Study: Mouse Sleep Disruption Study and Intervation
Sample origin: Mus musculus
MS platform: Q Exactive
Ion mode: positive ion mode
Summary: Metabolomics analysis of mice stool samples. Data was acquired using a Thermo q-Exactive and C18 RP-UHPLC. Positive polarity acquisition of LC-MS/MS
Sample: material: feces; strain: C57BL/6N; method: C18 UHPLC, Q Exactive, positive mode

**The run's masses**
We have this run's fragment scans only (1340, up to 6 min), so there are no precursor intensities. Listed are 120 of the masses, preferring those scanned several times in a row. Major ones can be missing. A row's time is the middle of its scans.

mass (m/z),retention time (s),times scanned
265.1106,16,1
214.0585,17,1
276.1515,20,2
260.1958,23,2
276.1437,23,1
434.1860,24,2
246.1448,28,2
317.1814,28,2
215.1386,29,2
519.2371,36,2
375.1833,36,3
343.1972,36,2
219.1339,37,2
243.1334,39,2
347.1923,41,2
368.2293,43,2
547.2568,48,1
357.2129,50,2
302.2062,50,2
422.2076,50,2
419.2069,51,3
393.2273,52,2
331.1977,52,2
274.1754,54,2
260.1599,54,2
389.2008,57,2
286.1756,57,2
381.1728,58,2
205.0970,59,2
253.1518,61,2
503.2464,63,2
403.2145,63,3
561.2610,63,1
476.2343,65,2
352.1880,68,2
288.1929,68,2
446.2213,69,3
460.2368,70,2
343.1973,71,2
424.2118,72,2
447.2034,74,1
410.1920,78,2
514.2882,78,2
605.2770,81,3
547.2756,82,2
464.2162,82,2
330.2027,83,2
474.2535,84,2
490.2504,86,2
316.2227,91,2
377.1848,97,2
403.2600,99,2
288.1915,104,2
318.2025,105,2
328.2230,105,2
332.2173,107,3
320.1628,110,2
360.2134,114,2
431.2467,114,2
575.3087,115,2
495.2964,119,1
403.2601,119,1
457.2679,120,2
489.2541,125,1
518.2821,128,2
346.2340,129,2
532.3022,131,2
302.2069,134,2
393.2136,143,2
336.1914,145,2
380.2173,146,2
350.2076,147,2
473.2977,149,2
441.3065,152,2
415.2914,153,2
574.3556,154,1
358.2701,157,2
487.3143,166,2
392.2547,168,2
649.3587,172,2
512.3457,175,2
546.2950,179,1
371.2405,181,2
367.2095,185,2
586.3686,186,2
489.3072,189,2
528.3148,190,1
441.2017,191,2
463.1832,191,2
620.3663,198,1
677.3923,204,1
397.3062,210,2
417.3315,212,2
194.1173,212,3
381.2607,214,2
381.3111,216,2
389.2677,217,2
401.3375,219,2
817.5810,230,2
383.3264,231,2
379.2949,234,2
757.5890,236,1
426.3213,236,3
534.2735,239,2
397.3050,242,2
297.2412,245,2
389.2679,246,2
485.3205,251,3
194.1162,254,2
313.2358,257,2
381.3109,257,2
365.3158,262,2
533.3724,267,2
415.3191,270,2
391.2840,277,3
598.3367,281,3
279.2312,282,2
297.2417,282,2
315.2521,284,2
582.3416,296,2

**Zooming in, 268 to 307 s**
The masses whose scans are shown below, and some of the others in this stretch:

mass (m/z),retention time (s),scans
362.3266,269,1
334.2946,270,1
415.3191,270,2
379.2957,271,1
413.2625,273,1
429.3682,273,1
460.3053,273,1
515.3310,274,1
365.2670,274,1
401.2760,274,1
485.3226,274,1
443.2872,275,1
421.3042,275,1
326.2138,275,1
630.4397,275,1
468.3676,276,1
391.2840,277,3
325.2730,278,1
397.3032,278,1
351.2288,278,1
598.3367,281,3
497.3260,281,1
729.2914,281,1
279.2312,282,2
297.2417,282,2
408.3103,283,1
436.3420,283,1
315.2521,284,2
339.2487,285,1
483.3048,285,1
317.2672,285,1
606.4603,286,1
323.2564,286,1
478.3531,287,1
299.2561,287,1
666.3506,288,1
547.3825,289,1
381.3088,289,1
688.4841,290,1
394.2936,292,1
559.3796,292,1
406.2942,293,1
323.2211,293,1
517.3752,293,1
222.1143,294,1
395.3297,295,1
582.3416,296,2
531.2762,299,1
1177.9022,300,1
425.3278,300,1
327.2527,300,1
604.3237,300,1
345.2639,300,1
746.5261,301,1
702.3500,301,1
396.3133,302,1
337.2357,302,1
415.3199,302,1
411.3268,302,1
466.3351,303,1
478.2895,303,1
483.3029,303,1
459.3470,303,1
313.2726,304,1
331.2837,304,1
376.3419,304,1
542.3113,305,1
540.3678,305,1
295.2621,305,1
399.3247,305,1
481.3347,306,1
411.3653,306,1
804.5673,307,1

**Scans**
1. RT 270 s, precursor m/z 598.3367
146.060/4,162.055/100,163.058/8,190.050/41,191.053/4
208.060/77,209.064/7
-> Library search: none. Candidate ion formulas, none certain: C31H52NO8S+ 0.16.

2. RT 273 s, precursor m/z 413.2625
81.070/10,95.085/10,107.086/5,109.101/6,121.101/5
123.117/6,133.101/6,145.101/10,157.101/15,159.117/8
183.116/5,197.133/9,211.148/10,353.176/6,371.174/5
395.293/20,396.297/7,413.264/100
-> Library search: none. No formula scored well. Small ions: 159.117 C12H15+, 157.101 C12H13+, 145.101 C11H13+, 133.101 C10H13+, 123.117 C9H15+, 121.101 C9H13+, 109.101 C8H13+, 107.086 C8H11+, 95.085 C7H11+, 81.070 C6H9+.

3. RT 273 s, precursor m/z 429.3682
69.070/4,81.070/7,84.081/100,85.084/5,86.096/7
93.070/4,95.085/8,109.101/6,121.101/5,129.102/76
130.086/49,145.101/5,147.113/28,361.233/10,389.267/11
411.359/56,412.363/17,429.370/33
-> [M+H]+ of C24H48N2O4; a weak lead is 6-amino-2-(12-hydroxyoctadecanoylamino)hexanoic acid, CCCCCCC(O)CCCCCCCCCCC(=O)NC(CCCCN)C(=O)O or something close to it. (p = 0.52). Likely class: Carboxylic acids and derivatives.
Assigned peaks:
  69.070: C5H9+
  81.070: C6H9+
  84.081: C5H10N+
  86.096: C5H12N+
  93.070: C7H9+
  95.085: C7H11+
  109.101: C8H13+
  121.101: C9H13+
  130.086: C6H12NO2+
  145.101: C11H13+
  147.113: C6H15N2O2+
  411.359: C24H47N2O3+ (loss of H2O)
  429.370: C24H49N2O4+ (precursor)
Candidates for C24H48N2O4 [M+H]+, with the chance of each:
  6-amino-2-(12-hydroxyoctadecanoylamino)hexanoic acid, CCCCCCC(O)CCCCCCCCCCC(=O)NC(CCCCN)C(=O)O (25%)
  CCCCCCC(O)CCCCCCCCCCC(=O)NCCCCC(N)C(=O)O (in silico) (3%)
  none of these (72%)

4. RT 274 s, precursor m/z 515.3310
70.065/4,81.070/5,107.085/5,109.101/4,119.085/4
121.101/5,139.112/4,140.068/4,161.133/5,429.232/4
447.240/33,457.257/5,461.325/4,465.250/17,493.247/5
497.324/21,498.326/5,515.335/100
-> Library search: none. No formula scored well. Small ions: 161.133 C12H17+, 121.101 C9H13+, 119.085 C9H11+, 109.101 C8H13+, 107.085 C8H11+, 81.070 C6H9+, 70.065 C4H8N+.

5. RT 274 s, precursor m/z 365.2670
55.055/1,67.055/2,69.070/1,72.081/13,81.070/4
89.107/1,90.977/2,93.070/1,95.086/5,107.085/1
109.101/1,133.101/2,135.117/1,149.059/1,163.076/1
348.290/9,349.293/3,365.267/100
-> Best ion formula, uncertain: C22H37O4+. This scan alone may not settle the call.

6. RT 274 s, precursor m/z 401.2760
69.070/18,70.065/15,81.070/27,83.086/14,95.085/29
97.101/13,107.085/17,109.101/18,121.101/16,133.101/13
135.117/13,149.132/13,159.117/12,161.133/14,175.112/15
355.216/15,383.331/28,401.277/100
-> Best ion formula, uncertain: C22H38N2NaO3+. This ion alone may not settle the call. (p = 0.56).
Assigned peaks:
  69.070: C5H9+
  70.065: C4H8N+
  81.070: C6H9+
  83.086: C6H11+
  95.085: C7H11+
  97.101: C7H13+
  107.085: C8H11+
  109.101: C8H13+
  121.101: C9H13+
  133.101: C10H13+
  135.117: C10H15+
  149.132: C11H17+
  159.117: C12H15+
  161.133: C12H17+
  175.112: C12H15O+
  401.277: C22H38N2NaO3+ (precursor)

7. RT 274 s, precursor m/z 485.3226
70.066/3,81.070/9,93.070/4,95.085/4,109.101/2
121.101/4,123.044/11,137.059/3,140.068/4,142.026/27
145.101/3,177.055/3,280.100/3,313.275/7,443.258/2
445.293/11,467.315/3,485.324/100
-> The ion is C30H45O5+. This scan alone may not settle the call. (p = 0.90).
Assigned peaks:
  81.070: C6H9+
  93.070: C7H9+
  95.085: C7H11+
  109.101: C8H13+
  121.101: C9H13+
  123.044: C7H7O2+
  137.059: C8H9O2+
  142.026: C6H6O4+•
  145.101: C11H13+
  177.055: C10H9O3+
  313.275: C19H37O3+
  445.293: C27H41O5+ (loss of C3H4)
  467.315: C30H43O4+ (loss of H2O)
  485.324: C30H45O5+ (precursor)

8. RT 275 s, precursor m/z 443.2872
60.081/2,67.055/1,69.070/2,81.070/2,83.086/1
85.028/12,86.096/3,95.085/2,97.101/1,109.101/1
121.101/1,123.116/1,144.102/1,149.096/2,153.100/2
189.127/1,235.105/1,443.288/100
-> Likely formula C24H40N2O4 ([M+Na]+, ion C24H40N2NaO4+). This ion alone may not settle the call. (p = 0.77).
Assigned peaks:
  60.081: C3H10N+
  67.055: C5H7+
  69.070: C5H9+
  81.070: C6H9+
  83.086: C6H11+
  85.028: C4H5O2+
  86.096: C5H12N+
  95.085: C7H11+
  97.101: C7H13+
  109.101: C8H13+
  121.101: C9H13+
  123.116: C9H15+
  144.102: C7H14NO2+
  149.096: C10H13O+
  153.100: C6H14N2NaO+
  189.127: C13H17O+
  235.105: C10H16N2NaO3+
  443.288: C24H40N2NaO4+ (precursor)

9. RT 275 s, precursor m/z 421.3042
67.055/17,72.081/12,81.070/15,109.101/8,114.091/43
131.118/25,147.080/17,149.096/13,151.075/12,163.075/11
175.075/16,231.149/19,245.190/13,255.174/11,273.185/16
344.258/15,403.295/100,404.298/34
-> Elutes with scan 8, and the two masses fit one molecule, C24H40N2O4, as [M+Na]+ there and [M+H]+ here. That would make the ion C24H41N2O4+.
Assigned peaks:
  67.055: C5H7+
  72.081: C4H10N+
  81.070: C6H9+
  109.101: C8H13+
  114.091: C6H12NO+
  131.118: C6H15N2O+
  147.080: C10H11O+
  149.096: C10H13O+
  151.075: C9H11O2+
  163.075: C10H11O2+
  175.075: C11H11O2+
  231.149: C14H19N2O+
  245.190: C17H25O+
  273.185: C18H25O2+
  344.258: C22H34NO2+ (loss of C2H7NO2)
  403.295: C24H39N2O3+ (loss of H2O)

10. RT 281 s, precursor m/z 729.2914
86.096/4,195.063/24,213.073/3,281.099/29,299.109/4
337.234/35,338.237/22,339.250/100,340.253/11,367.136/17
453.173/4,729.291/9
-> Likely formula C32H50O17 ([M+Na]+, ion C32H50NaO17+). This scan alone may not settle the call. (p = 0.81).
Assigned peaks:
  195.063: C8H12NaO4+
  281.099: C12H18NaO6+
  337.234: C18H34NaO4+
  339.250: C18H36NaO4+
  367.136: C16H24NaO8+
  729.291: C32H50NaO17+ (precursor)
Candidates for C32H50O17 [M+Na]+, with the chance of each:
  CC(O)CC(=O)OC(C)CC(=O)OC(C)CC(=O)OC(C)CC(=O)OC(C)CC(=O)OC(C)CC(=O)OC(C)CC(=O)OC(C)CC(=O)O (in silico) (17%)
  none of these (83%)

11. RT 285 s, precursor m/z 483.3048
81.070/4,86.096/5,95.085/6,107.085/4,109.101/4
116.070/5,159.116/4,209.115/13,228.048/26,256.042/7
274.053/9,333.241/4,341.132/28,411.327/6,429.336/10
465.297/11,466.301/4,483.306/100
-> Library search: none. No formula scored well. Small ions: 159.116 C12H15+, 116.070 C5H10NO2+, 109.101 C8H13+, 107.085 C8H11+, 95.085 C7H11+, 86.096 C5H12N+, 81.070 C6H9+.

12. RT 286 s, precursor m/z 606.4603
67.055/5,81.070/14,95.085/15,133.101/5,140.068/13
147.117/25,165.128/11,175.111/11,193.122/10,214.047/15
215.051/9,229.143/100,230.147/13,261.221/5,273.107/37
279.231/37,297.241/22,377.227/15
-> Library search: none. No formula scored well. Small ions: 165.128 C11H17O+, 147.117 C11H15+, 133.101 C10H13+, 95.085 C7H11+, 81.070 C6H9+, 67.055 C5H7+.

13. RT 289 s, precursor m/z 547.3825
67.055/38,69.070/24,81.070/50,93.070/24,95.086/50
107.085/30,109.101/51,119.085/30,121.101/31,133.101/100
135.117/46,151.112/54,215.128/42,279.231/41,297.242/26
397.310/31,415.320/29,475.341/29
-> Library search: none. Candidate ion formulas, none certain: C29H55O9+ 0.75. Top candidate: [M+H]+ of C29H54O9. Under C29H55O9+: peaks explained: 475.341 C29H47O5+, 415.320 C27H43O3+, 397.310 C27H41O2+, 297.242 C18H33O3+, 279.231 C18H31O2+, 215.128 C11H19O4+, 151.112 C10H15O+, 135.117 C10H15+, 133.101 C10H13+, 121.101 C9H13+, 119.085 C9H11+, 109.101 C8H13+, 107.085 C8H11+, 95.086 C7H11+, 93.070 C7H9+, 81.070 C6H9+, 69.070 C5H9+, 67.055 C5H7+.

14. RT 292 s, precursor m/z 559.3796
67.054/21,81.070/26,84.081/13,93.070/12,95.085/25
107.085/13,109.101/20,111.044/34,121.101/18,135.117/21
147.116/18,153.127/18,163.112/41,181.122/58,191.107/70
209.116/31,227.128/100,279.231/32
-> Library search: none. No formula scored well. Small ions: 163.112 C11H15O+, 147.116 C11H15+, 135.117 C10H15+, 121.101 C9H13+, 109.101 C8H13+, 107.085 C8H11+, 95.085 C7H11+, 93.070 C7H9+, 84.081 C5H10N+, 81.070 C6H9+, 67.054 C5H7+.

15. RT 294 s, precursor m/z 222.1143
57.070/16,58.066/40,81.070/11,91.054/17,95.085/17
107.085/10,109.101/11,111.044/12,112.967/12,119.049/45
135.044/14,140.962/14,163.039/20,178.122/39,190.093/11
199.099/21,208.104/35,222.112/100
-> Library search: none. No formula scored well. Small ions: 107.085 C8H11+, 95.085 C7H11+, 91.054 C7H7+, 81.070 C6H9+, 58.066 C3H8N+, 57.070 C4H9+.

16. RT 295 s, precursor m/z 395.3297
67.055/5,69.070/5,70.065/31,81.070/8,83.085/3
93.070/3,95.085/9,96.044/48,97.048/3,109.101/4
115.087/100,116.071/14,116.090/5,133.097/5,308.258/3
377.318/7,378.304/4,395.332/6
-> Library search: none. No formula scored well. Small ions: 116.071 C5H10NO2+, 115.087 C5H11N2O+, 95.085 C7H11+, 81.070 C6H9+, 70.065 C4H8N+.

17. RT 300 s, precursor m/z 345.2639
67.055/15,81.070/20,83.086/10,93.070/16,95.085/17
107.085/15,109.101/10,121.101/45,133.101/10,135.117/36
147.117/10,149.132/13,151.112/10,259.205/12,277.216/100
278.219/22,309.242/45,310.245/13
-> A weak lead: FA 18:1;O3 methyl ester, C19H36O5, [M+H]+. (p = 0.52).
Assigned peaks:
  67.055: C5H7+
  81.070: C6H9+
  83.086: C6H11+
  93.070: C7H9+
  95.085: C7H11+
  107.085: C8H11+
  109.101: C8H13+
  121.101: C9H13+
  133.101: C10H13+
  135.117: C10H15+
  147.117: C11H15+
  149.132: C11H17+
  151.112: C10H15O+
  259.205: C18H27O+
  277.216: C18H29O2+
  309.242: C19H33O3+ (loss of 2 H2O)

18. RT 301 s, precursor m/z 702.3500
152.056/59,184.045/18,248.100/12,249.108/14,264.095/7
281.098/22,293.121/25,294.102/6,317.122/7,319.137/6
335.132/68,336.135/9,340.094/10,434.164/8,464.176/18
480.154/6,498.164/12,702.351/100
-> Likely formula C33H53N5O8S ([M+Na]+, ion C33H53N5NaO8S+). (p = 0.76).
Assigned peaks:
  184.045: C4H10NO7+
  248.100: C10H15N3NaO3+
  249.108: C9H17N2O6+
  264.095: C10H15N3NaO4+
  702.351: C33H53N5NaO8S+ (precursor)

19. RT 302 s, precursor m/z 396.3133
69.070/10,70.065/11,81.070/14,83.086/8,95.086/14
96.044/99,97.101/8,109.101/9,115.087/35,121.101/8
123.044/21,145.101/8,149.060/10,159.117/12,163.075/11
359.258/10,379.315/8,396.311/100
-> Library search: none. No formula scored well. Small ions: 159.117 C12H15+, 145.101 C11H13+, 121.101 C9H13+, 115.087 C5H11N2O+, 109.101 C8H13+, 97.101 C7H13+, 96.044 C5H6NO+, 95.086 C7H11+, 83.086 C6H11+, 81.070 C6H9+, 70.065 C4H8N+, 69.070 C5H9+.

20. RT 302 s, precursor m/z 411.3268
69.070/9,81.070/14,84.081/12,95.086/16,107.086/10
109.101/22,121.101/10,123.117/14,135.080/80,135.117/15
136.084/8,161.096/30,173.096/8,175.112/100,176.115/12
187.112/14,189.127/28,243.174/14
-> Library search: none. No formula scored well. Small ions: 135.117 C10H15+, 123.117 C9H15+, 121.101 C9H13+, 109.101 C8H13+, 107.086 C8H11+, 95.086 C7H11+, 84.081 C5H10N+, 81.070 C6H9+, 69.070 C5H9+.

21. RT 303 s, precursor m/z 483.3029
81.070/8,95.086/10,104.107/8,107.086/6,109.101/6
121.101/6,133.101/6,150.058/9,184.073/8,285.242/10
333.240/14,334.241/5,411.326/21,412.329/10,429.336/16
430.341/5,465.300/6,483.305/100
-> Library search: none. No formula scored well. Small ions: 133.101 C10H13+, 121.101 C9H13+, 109.101 C8H13+, 107.086 C8H11+, 104.107 C5H14NO+, 95.086 C7H11+, 81.070 C6H9+.

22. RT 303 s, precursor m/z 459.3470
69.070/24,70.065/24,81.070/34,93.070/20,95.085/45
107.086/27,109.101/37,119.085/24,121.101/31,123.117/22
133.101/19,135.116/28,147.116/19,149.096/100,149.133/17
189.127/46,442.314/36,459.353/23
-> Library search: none. No formula scored well. Small ions: 149.133 C11H17+, 149.096 C10H13O+, 147.116 C11H15+, 135.116 C10H15+, 133.101 C10H13+, 123.117 C9H15+, 121.101 C9H13+, 119.085 C9H11+, 109.101 C8H13+, 107.086 C8H11+, 95.085 C7H11+, 93.070 C7H9+, 81.070 C6H9+, 70.065 C4H8N+, 69.070 C5H9+.

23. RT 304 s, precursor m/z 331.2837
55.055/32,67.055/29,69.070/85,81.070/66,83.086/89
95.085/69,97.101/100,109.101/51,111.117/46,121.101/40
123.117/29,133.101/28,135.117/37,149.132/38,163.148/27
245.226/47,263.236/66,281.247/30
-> Likely formula C19H38O4 ([M+H]+, ion C19H39O4+). (p = 1.00).
Assigned peaks:
  55.055: C4H7+
  67.055: C5H7+
  69.070: C5H9+
  81.070: C6H9+
  83.086: C6H11+
  95.085: C7H11+
  97.101: C7H13+
  109.101: C8H13+
  111.117: C8H15+
  121.101: C9H13+
  123.117: C9H15+
  133.101: C10H13+
  135.117: C10H15+
  149.132: C11H17+
  163.148: C12H19+
  245.226: C18H29+
  263.236: C18H31O+
  281.247: C18H33O2+
Candidates for C19H38O4 [M+H]+, with the chance of each:
  methyl 9,18-dihydroxyoctadecanoate, COC(=O)CCCCCCCC(O)CCCCCCCCCO (18%)
  methyl 10,18-dihydroxyoctadecanoate, COC(=O)CCCCCCCCC(O)CCCCCCCCO (16%)
  methyl 9,10-dihydroxyoctadecanoate, CCCCCCCCC(O)C(O)CCCCCCCC(=O)OC (4%)
  none of these (62%)

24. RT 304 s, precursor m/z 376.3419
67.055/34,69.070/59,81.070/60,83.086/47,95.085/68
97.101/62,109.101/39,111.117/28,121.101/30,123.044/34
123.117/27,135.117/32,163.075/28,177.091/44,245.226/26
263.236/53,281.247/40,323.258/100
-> Likely formula C21H42O4 ([M+NH4]+, ion C21H46NO4+). (p = 0.92).
Assigned peaks:
  67.055: C5H7+
  69.070: C5H9+
  81.070: C6H9+
  83.086: C6H11+
  95.085: C7H11+
  97.101: C7H13+
  109.101: C8H13+
  111.117: C8H15+
  121.101: C9H13+
  123.117: C9H15+
  135.117: C10H15+
  245.226: C18H29+
  263.236: C18H31O+
  281.247: C18H33O2+

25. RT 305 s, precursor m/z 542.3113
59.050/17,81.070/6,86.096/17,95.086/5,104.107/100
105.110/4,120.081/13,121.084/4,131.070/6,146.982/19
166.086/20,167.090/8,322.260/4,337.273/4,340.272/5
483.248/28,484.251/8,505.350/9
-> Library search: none. No formula scored well. Small ions: 104.107 C5H14NO+, 95.086 C7H11+, 86.096 C5H12N+, 81.070 C6H9+, 59.050 C3H7O+.

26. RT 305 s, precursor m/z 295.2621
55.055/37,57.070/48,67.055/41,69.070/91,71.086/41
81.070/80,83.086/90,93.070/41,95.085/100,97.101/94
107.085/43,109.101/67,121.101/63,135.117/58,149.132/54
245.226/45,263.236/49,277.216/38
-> Comes out with scan 23, and together they fit one molecule, C19H38O4, as [M+H]+ there and [M+H-2H2O]+ here. Going by this scan only: A weak lead: FA 18:1;O methyl ester, C19H36O3, [M+H-H2O]+. (p = 0.65).
Assigned peaks:
  55.055: C4H7+
  57.070: C4H9+
  67.055: C5H7+
  69.070: C5H9+
  71.086: C5H11+
  81.070: C6H9+
  83.086: C6H11+
  93.070: C7H9+
  95.085: C7H11+
  97.101: C7H13+
  107.085: C8H11+
  109.101: C8H13+
  121.101: C9H13+
  135.117: C10H15+
  149.132: C11H17+
  245.226: C18H29+
  263.236: C18H31O+ (loss of CH4O)

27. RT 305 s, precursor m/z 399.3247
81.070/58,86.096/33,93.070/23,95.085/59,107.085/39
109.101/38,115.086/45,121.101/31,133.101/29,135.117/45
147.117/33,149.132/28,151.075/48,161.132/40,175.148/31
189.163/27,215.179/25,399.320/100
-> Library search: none. No formula scored well. Small ions: 161.132 C12H17+, 149.132 C11H17+, 147.117 C11H15+, 135.117 C10H15+, 133.101 C10H13+, 121.101 C9H13+, 115.086 C5H11N2O+, 109.101 C8H13+, 107.085 C8H11+, 95.085 C7H11+, 93.070 C7H9+, 86.096 C5H12N+, 81.070 C6H9+.

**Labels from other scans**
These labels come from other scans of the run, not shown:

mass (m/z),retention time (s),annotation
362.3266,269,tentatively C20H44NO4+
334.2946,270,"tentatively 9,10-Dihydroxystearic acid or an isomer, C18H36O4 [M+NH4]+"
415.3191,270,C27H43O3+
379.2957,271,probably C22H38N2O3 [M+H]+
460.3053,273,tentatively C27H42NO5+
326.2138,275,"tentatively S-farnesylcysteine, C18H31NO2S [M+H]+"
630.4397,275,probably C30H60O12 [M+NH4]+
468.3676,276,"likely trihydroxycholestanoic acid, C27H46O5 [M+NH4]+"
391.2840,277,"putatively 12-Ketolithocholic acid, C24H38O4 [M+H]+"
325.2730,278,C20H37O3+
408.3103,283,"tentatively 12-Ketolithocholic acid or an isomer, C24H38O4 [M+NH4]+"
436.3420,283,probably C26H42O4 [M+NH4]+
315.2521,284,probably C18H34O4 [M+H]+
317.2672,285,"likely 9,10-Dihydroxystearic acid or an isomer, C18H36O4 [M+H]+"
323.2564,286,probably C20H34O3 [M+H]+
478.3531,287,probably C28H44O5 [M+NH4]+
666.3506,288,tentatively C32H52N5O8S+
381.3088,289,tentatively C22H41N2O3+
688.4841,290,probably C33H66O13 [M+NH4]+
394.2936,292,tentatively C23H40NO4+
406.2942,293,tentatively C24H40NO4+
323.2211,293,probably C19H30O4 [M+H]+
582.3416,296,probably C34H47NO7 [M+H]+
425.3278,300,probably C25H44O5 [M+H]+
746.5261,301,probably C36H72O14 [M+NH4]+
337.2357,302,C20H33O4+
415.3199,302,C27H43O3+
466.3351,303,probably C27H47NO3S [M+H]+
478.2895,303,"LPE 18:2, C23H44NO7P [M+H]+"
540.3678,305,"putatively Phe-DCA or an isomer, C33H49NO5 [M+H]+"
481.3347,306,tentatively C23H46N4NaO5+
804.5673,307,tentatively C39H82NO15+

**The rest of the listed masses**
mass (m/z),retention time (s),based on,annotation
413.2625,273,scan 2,unassigned
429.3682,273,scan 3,"tentatively 6-amino-2-(12-hydroxyoctadecanoylamino)hexanoic acid or an isomer, C24H48N2O4 [M+H]+"
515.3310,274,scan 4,unassigned
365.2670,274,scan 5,tentatively C22H37O4+
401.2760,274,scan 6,tentatively C22H38N2NaO3+
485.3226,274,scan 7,probably C30H45O5+
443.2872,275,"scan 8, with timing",probably [M+Na]+ of the molecule that gives 421.3042 (C24H40N2O4)
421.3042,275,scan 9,probably C24H40N2O4 [M+H]+
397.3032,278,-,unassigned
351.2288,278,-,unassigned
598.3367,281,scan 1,unassigned
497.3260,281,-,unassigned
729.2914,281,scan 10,probably C32H50O17 [M+Na]+
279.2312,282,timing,probably [M+H-2H2O]+ of the molecule that gives 315.2521 (C18H34O4)
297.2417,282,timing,probably [M+H-H2O]+ of the molecule that gives 315.2521 (C18H34O4)
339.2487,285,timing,"probably [M+Na]+ of the molecule that gives 317.2672 (likely 9,10-Dihydroxystearic acid or an isomer)"
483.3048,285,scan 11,unassigned
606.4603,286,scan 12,unassigned
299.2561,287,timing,"probably [M+H-H2O]+ of the molecule that gives 317.2672 (likely 9,10-Dihydroxystearic acid or an isomer)"
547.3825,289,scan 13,unassigned
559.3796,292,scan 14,unassigned
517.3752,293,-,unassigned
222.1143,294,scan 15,unassigned
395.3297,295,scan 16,unassigned
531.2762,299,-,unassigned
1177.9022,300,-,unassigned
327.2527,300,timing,probably [M+H-H2O]+ of the molecule that gives 345.2639 (tentatively FA 18:1;O3 methyl ester)
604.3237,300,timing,probably [M+Na]+ of the molecule that gives 582.3416 (C34H47NO7)
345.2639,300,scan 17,"tentatively FA 18:1;O3 methyl ester, C19H36O5 [M+H]+"
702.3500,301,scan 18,probably C33H53N5O8S [M+Na]+
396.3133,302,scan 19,unassigned
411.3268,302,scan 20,unassigned
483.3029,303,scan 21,unassigned
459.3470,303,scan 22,unassigned
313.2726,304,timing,probably [M+H]+ of the molecule that gives 295.2621 (tentatively FA 18:1;O methyl ester)
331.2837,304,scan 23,probably C19H38O4 [M+H]+
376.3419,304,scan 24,probably C21H42O4 [M+NH4]+
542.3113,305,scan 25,unassigned
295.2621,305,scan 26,"tentatively FA 18:1;O methyl ester, C19H36O3 [M+H-H2O]+"
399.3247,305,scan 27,unassigned
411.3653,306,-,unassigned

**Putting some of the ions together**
- At 275 s, 2 masses probably come from one molecule, C24H40N2O4: 421.3042 [M+H]+ and 443.2872 [M+Na]+.
- At 284 s, 3 masses probably come from one molecule, C18H34O4: 315.2521 [M+H]+, 297.2417 [M+H-H2O]+ and 279.2312 [M+H-2H2O]+.
- At 285 s, 3 masses probably come from one molecule, likely 9,10-Dihydroxystearic acid or an isomer (C18H36O4): 317.2672 [M+H]+, 339.2487 [M+Na]+ and 299.2561 [M+H-H2O]+.
- At 296 s, 2 masses probably come from one molecule, C34H47NO7: 582.3416 [M+H]+ and 604.3237 [M+Na]+.
- At 300 s, 2 masses probably come from one molecule, tentatively FA 18:1;O3 methyl ester (C19H36O5): 345.2639 [M+H]+ and 327.2527 [M+H-H2O]+.
- At 305 s, 2 masses probably come from one molecule, tentatively FA 18:1;O methyl ester (C19H36O3): 295.2621 [M+H-H2O]+ and 313.2726 [M+H]+.